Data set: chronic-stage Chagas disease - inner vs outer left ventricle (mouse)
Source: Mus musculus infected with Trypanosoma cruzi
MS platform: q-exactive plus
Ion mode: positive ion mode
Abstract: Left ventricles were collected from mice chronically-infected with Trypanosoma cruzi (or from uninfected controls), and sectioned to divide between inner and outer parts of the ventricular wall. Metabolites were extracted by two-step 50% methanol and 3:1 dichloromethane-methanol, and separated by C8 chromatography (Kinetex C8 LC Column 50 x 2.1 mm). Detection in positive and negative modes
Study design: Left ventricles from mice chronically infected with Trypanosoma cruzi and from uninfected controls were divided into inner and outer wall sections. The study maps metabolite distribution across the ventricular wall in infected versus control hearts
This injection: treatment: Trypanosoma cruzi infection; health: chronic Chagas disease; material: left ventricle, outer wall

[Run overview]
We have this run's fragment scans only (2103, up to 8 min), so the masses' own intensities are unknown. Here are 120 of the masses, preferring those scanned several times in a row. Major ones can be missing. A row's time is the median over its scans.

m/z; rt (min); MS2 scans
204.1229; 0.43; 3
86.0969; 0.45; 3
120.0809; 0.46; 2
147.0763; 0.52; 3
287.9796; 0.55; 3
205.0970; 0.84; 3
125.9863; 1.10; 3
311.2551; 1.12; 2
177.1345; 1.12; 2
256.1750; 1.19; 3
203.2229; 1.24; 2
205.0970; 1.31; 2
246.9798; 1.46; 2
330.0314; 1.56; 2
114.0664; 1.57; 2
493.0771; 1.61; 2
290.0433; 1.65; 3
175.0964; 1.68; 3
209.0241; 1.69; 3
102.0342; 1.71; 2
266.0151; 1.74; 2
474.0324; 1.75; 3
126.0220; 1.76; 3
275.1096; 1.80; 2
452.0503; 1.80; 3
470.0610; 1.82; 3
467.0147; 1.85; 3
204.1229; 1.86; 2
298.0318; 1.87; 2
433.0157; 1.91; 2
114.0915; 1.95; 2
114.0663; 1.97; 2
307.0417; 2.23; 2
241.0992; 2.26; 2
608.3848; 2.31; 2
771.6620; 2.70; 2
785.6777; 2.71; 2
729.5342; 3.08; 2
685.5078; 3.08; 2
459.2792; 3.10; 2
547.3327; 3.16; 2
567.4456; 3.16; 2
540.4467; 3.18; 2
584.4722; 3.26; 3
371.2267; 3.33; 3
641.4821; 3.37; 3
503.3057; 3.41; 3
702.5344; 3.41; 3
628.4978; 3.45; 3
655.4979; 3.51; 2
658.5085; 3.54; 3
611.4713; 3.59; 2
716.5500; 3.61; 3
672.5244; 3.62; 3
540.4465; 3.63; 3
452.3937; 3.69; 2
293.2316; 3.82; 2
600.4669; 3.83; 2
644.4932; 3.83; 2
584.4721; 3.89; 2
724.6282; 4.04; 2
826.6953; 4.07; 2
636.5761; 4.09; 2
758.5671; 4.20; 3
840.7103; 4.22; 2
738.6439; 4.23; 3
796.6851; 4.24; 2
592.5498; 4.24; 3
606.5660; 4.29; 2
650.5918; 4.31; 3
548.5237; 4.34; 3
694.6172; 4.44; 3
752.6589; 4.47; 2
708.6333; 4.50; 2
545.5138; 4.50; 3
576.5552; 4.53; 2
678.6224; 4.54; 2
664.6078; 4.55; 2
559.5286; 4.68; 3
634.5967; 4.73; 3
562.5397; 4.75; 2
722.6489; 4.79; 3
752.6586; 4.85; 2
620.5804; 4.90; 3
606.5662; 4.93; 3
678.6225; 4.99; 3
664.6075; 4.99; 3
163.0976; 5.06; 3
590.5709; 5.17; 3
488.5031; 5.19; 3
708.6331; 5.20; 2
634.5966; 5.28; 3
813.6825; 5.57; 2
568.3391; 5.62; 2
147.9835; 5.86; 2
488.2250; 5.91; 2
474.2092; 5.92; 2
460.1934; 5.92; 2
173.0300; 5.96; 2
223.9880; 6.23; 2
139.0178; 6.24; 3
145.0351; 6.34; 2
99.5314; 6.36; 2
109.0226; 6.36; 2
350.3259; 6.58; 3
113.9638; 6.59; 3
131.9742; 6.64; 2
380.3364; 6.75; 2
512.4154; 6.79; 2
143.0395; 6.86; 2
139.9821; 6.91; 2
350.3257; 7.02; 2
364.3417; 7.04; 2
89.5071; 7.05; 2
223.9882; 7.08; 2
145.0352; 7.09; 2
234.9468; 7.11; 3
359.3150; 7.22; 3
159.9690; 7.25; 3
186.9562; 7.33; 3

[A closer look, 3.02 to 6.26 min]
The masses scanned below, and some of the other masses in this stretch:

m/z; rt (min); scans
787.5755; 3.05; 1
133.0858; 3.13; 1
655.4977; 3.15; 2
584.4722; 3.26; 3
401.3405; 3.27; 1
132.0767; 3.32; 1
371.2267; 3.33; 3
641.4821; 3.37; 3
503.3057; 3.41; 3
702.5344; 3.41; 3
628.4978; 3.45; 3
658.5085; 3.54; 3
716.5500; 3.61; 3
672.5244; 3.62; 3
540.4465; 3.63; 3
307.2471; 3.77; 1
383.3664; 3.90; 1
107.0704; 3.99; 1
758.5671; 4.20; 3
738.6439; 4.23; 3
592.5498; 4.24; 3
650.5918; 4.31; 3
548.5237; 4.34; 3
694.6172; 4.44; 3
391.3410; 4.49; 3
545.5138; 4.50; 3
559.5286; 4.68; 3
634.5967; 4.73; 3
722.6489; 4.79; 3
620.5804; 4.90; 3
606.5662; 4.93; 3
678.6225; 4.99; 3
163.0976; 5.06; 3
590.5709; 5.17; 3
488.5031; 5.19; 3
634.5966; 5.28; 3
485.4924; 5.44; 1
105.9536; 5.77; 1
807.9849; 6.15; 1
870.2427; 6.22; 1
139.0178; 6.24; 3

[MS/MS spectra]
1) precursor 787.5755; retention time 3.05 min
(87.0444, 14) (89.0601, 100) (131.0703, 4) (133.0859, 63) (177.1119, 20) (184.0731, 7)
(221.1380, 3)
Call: [M+H]+ of C40H82O14; a weak lead is CCCCCCCCCCCCCCOCCOCCOCCOCCOCCOCCOCCOCCOCCOCCOCCOCCOCCO or something close to it. A better scan would help confirm this.
Candidates for C40H82O14 [M+H]+, with the chance of each:
- CCCCCCCCCCCCCCOCCOCCOCCOCCOCCOCCOCCOCCOCCOCCOCCOCCOCCO: 0.33
- not listed: 0.67
Peaks:
- 87.0444: C4H7O2+
- 89.0601: C4H9O2+
- 131.0703: C6H11O3+

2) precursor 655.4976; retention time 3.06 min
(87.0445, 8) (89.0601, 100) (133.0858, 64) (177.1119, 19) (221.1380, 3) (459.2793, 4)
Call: [M+H]+ of C34H70O11; a weak lead is CCCCCCCCCCCCCCOCCOCCOCCOCCOCCOCCOCCOCCOCCOCCO or something close to it. Class: Organooxygen compounds.
Peaks:
- 87.0445: C4H7O2+
- 89.0601: C4H9O2+
- 459.2793: C20H43O11+

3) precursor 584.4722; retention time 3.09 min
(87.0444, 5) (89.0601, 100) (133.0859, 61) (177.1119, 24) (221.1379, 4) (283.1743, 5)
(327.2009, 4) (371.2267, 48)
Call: [M+NH4]+ of C30H62O9; a weak lead is CCCCCCCCCCCCCCOCCOCCOCCOCCOCCOCCOCCOCCO or something close to it. Class: Organooxygen compounds.
Peaks:
- 87.0444: C4H7O2+
- 89.0601: C4H9O2+
- 221.1379: C10H21O5+
- 283.1743: C12H27O7+
- 371.2267: C16H35O9+

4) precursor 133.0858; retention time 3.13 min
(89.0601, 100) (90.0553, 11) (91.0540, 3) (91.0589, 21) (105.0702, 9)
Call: The ion is C6H13O3+. Possibly formed in the source.
Peaks:
- 89.0601: C4H9O2+ (loss of C2H4O)

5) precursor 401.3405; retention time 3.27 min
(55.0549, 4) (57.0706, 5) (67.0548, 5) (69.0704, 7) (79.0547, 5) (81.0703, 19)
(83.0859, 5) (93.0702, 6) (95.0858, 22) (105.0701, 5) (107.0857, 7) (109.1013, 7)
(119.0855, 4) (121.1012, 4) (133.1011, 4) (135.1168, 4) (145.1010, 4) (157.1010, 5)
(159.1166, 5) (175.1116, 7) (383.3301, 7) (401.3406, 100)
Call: C27H45O2+; most likely C27H44O2 as [M+H]+. No structure assigned. Class: Steroids and steroid derivatives.
Peaks:
- 55.0549: C4H7+
- 57.0706: C4H9+
- 67.0548: C5H7+
- 69.0704: C5H9+
- 79.0547: C6H7+
- 81.0703: C6H9+
- 83.0859: C6H11+
- 93.0702: C7H9+
- 95.0858: C7H11+
- 105.0701: C8H9+
- 107.0857: C8H11+
- 109.1013: C8H13+
- 119.0855: C9H11+
- 121.1012: C9H13+
- 135.1168: C10H15+
- 145.1010: C11H13+
- 157.1010: C12H13+
- 159.1166: C12H15+
- 175.1116: C12H15O+
- 383.3301: C27H43O+ (loss of H2O)
- 401.3406: C27H45O2+ precursor

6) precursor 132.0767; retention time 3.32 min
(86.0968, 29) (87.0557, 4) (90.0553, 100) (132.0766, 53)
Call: Likely Creatine, CN(CC(=O)O)C(=N)N (C4H9N3O2, [M+H]+). Class: Carboxylic acids and derivatives.
Candidates for C4H9N3O2 [M+H]+, with the chance of each:
- Creatine, CN(CC(=O)O)C(=N)N: 0.89
- not listed: 0.11
Peaks:
- 87.0557: C3H7N2O+ (loss of CH3NO)
- 90.0553: C3H8NO2+ (loss of CH2N2)
- 132.0766: C4H10N3O2+ precursor

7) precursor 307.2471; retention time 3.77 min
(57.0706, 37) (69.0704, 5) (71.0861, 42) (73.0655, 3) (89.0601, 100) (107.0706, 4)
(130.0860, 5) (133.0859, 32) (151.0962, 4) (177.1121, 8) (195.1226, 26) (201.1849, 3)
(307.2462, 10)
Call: The ion is C16H35O5+. Class: Organooxygen compounds.
Peaks:
- 57.0706: C4H9+
- 69.0704: C5H9+
- 71.0861: C5H11+
- 89.0601: C4H9O2+
- 107.0706: C4H11O3+
- 151.0962: C6H15O4+
- 195.1226: C8H19O5+
- 307.2462: C16H35O5+ precursor

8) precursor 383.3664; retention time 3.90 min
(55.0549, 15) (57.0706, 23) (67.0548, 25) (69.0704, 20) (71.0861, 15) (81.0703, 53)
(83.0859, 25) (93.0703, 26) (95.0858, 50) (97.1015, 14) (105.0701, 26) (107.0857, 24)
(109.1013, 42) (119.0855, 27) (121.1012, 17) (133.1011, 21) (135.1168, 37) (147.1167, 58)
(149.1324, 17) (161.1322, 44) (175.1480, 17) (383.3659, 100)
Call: The ion is C28H47+. Class: Steroids and steroid derivatives.
Candidates, with the chance of each:
- Campesterol, CC(C)C(C)CCC(C)C1CCC2C3CC=C4CC(O)CCC4(C)C3CCC12C as [M+H-H2O]+: 0.26
- 6alpha-hydroxycampestanol, CC(C)C(C)CCC(C)C1CCC2C3CC(O)C4CC(O)CCC4(C)C3CCC12C as [M+H-2H2O]+: 0.04
- not listed: 0.70
Peaks:
- 55.0549: C4H7+
- 57.0706: C4H9+
- 67.0548: C5H7+
- 69.0704: C5H9+
- 71.0861: C5H11+
- 81.0703: C6H9+
- 83.0859: C6H11+
- 93.0703: C7H9+
- 95.0858: C7H11+
- 97.1015: C7H13+
- 105.0701: C8H9+
- 107.0857: C8H11+
- 109.1013: C8H13+
- 119.0855: C9H11+
- 121.1012: C9H13+
- 135.1168: C10H15+
- 147.1167: C11H15+
- 149.1324: C11H17+
- 161.1322: C12H17+
- 175.1480: C13H19+
- 383.3659: C28H47+ precursor

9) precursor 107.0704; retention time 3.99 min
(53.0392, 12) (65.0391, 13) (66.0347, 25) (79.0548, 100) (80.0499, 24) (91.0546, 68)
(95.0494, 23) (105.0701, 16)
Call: The ion is C4H11O3+.

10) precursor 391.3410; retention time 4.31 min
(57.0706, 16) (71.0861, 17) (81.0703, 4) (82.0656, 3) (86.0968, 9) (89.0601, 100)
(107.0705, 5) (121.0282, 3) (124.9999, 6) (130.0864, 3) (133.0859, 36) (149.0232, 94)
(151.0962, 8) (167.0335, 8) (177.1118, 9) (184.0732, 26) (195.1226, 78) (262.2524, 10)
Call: C22H47O5+; most likely C22H46O5 as [M+H]+. No structure assigned. Class: Organooxygen compounds.
Candidates for C22H46O5 [M+H]+, with the chance of each:
- 2-[2-[2-(2-tetradecoxyethoxy)ethoxy]ethoxy]ethanol, CCCCCCCCCCCCCCOCCOCCOCCOCCO: 0.57
- not listed: 0.43
Peaks:
- 57.0706: C4H9+
- 71.0861: C5H11+
- 107.0705: C4H11O3+
- 151.0962: C6H15O4+
- 195.1226: C8H19O5+

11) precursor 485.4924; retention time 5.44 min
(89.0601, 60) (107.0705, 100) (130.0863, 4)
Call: Ion C31H65O3+; neutral C31H64O3, RDBE 0; structure open.
Peaks:
- 107.0705: C4H11O3+

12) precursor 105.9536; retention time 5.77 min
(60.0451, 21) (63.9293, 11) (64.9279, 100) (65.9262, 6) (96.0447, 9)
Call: No confident formula. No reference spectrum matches.

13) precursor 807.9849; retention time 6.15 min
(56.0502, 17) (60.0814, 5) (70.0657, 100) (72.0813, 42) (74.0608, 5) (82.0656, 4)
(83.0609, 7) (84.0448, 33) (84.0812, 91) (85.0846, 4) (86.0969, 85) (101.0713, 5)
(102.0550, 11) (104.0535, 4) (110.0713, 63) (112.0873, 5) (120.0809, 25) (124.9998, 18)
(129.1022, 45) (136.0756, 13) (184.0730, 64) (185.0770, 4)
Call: Small ions: 129.1022 C6H13N2O+, 120.0809 C8H10N+, 112.0873 C5H10N3+, 110.0713 C5H8N3+, 102.0550 C4H8NO2+, 86.0969 C5H12N+, 84.0812 C5H10N+, 84.0448 C4H6NO+, 83.0609 C4H7N2+, 74.0608 C3H8NO+, 72.0813 C4H10N+, 70.0657 C4H8N+, 56.0502 C3H6N+. No confident formula. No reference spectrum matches.

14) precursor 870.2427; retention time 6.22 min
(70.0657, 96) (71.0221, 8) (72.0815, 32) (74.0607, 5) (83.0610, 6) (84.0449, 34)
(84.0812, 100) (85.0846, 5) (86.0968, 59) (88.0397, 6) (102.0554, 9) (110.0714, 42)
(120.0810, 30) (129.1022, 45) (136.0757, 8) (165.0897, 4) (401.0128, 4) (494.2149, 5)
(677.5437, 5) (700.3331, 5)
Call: Small ions: 136.0757 C8H10NO+, 129.1022 C6H13N2O+, 120.0810 C8H10N+, 110.0714 C5H8N3+, 102.0554 C4H8NO2+, 88.0397 C3H6NO2+, 86.0968 C5H12N+, 84.0812 C5H10N+, 84.0449 C4H6NO+, 83.0610 C4H7N2+, 72.0815 C4H10N+, 70.0657 C4H8N+. No confident formula. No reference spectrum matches.

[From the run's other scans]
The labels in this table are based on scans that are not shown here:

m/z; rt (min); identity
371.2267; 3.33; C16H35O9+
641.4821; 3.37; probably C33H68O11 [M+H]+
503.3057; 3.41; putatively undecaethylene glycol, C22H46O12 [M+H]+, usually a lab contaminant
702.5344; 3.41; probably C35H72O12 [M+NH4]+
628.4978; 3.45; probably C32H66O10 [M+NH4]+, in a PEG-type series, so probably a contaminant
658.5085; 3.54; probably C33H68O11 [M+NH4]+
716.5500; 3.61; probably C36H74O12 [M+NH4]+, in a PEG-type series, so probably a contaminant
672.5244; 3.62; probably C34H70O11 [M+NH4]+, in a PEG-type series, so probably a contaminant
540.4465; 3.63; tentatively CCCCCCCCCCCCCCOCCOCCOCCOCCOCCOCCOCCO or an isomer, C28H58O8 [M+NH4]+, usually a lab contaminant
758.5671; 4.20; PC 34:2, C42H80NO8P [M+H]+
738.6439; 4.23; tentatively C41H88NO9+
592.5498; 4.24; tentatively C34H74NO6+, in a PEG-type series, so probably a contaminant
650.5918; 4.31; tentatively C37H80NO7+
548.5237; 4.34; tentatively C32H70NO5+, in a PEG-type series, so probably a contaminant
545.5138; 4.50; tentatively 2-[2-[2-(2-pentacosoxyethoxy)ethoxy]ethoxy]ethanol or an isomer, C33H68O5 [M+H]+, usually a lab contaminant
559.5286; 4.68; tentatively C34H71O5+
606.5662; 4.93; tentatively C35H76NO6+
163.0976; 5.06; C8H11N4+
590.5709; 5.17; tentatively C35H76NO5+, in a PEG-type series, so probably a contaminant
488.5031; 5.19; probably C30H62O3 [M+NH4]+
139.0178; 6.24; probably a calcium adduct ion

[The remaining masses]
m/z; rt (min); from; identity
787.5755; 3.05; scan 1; tentatively CCCCCCCCCCCCCCOCCOCCOCCOCCOCCOCCOCCOCCOCCOCCOCCOCCOCCO or an isomer, C40H82O14 [M+H]+, usually a lab contaminant
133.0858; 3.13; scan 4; C6H13O3+
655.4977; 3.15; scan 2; tentatively CCCCCCCCCCCCCCOCCOCCOCCOCCOCCOCCOCCOCCOCCOCCO or an isomer, C34H70O11 [M+H]+, usually a lab contaminant
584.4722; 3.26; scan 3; tentatively CCCCCCCCCCCCCCOCCOCCOCCOCCOCCOCCOCCOCCO or an isomer, C30H62O9 [M+NH4]+, usually a lab contaminant
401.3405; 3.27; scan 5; probably C27H44O2 [M+H]+
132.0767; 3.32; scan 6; likely Creatine, C4H9N3O2 [M+H]+
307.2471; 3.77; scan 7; C16H35O5+
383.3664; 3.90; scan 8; C28H47+
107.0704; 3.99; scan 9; probably C4H11O3+
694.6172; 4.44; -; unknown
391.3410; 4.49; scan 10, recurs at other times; probably C22H46O5 [M+H]+ (perhaps background, or a peak's tail)
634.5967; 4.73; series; likely a PEG-type polymer or detergent, in a series with steps of C2H4O
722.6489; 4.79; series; likely a PEG-type polymer or detergent, in a series with steps of C2H4O
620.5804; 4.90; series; likely a PEG-type polymer or detergent, in a series with steps of C2H4O
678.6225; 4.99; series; likely a PEG-type polymer or detergent, in a series with steps of C2H4O
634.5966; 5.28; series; likely a PEG-type polymer or detergent, in a series with steps of C2H4O
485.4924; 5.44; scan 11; C31H65O3+
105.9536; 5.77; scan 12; unknown
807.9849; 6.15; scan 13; unknown
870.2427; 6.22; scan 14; unknown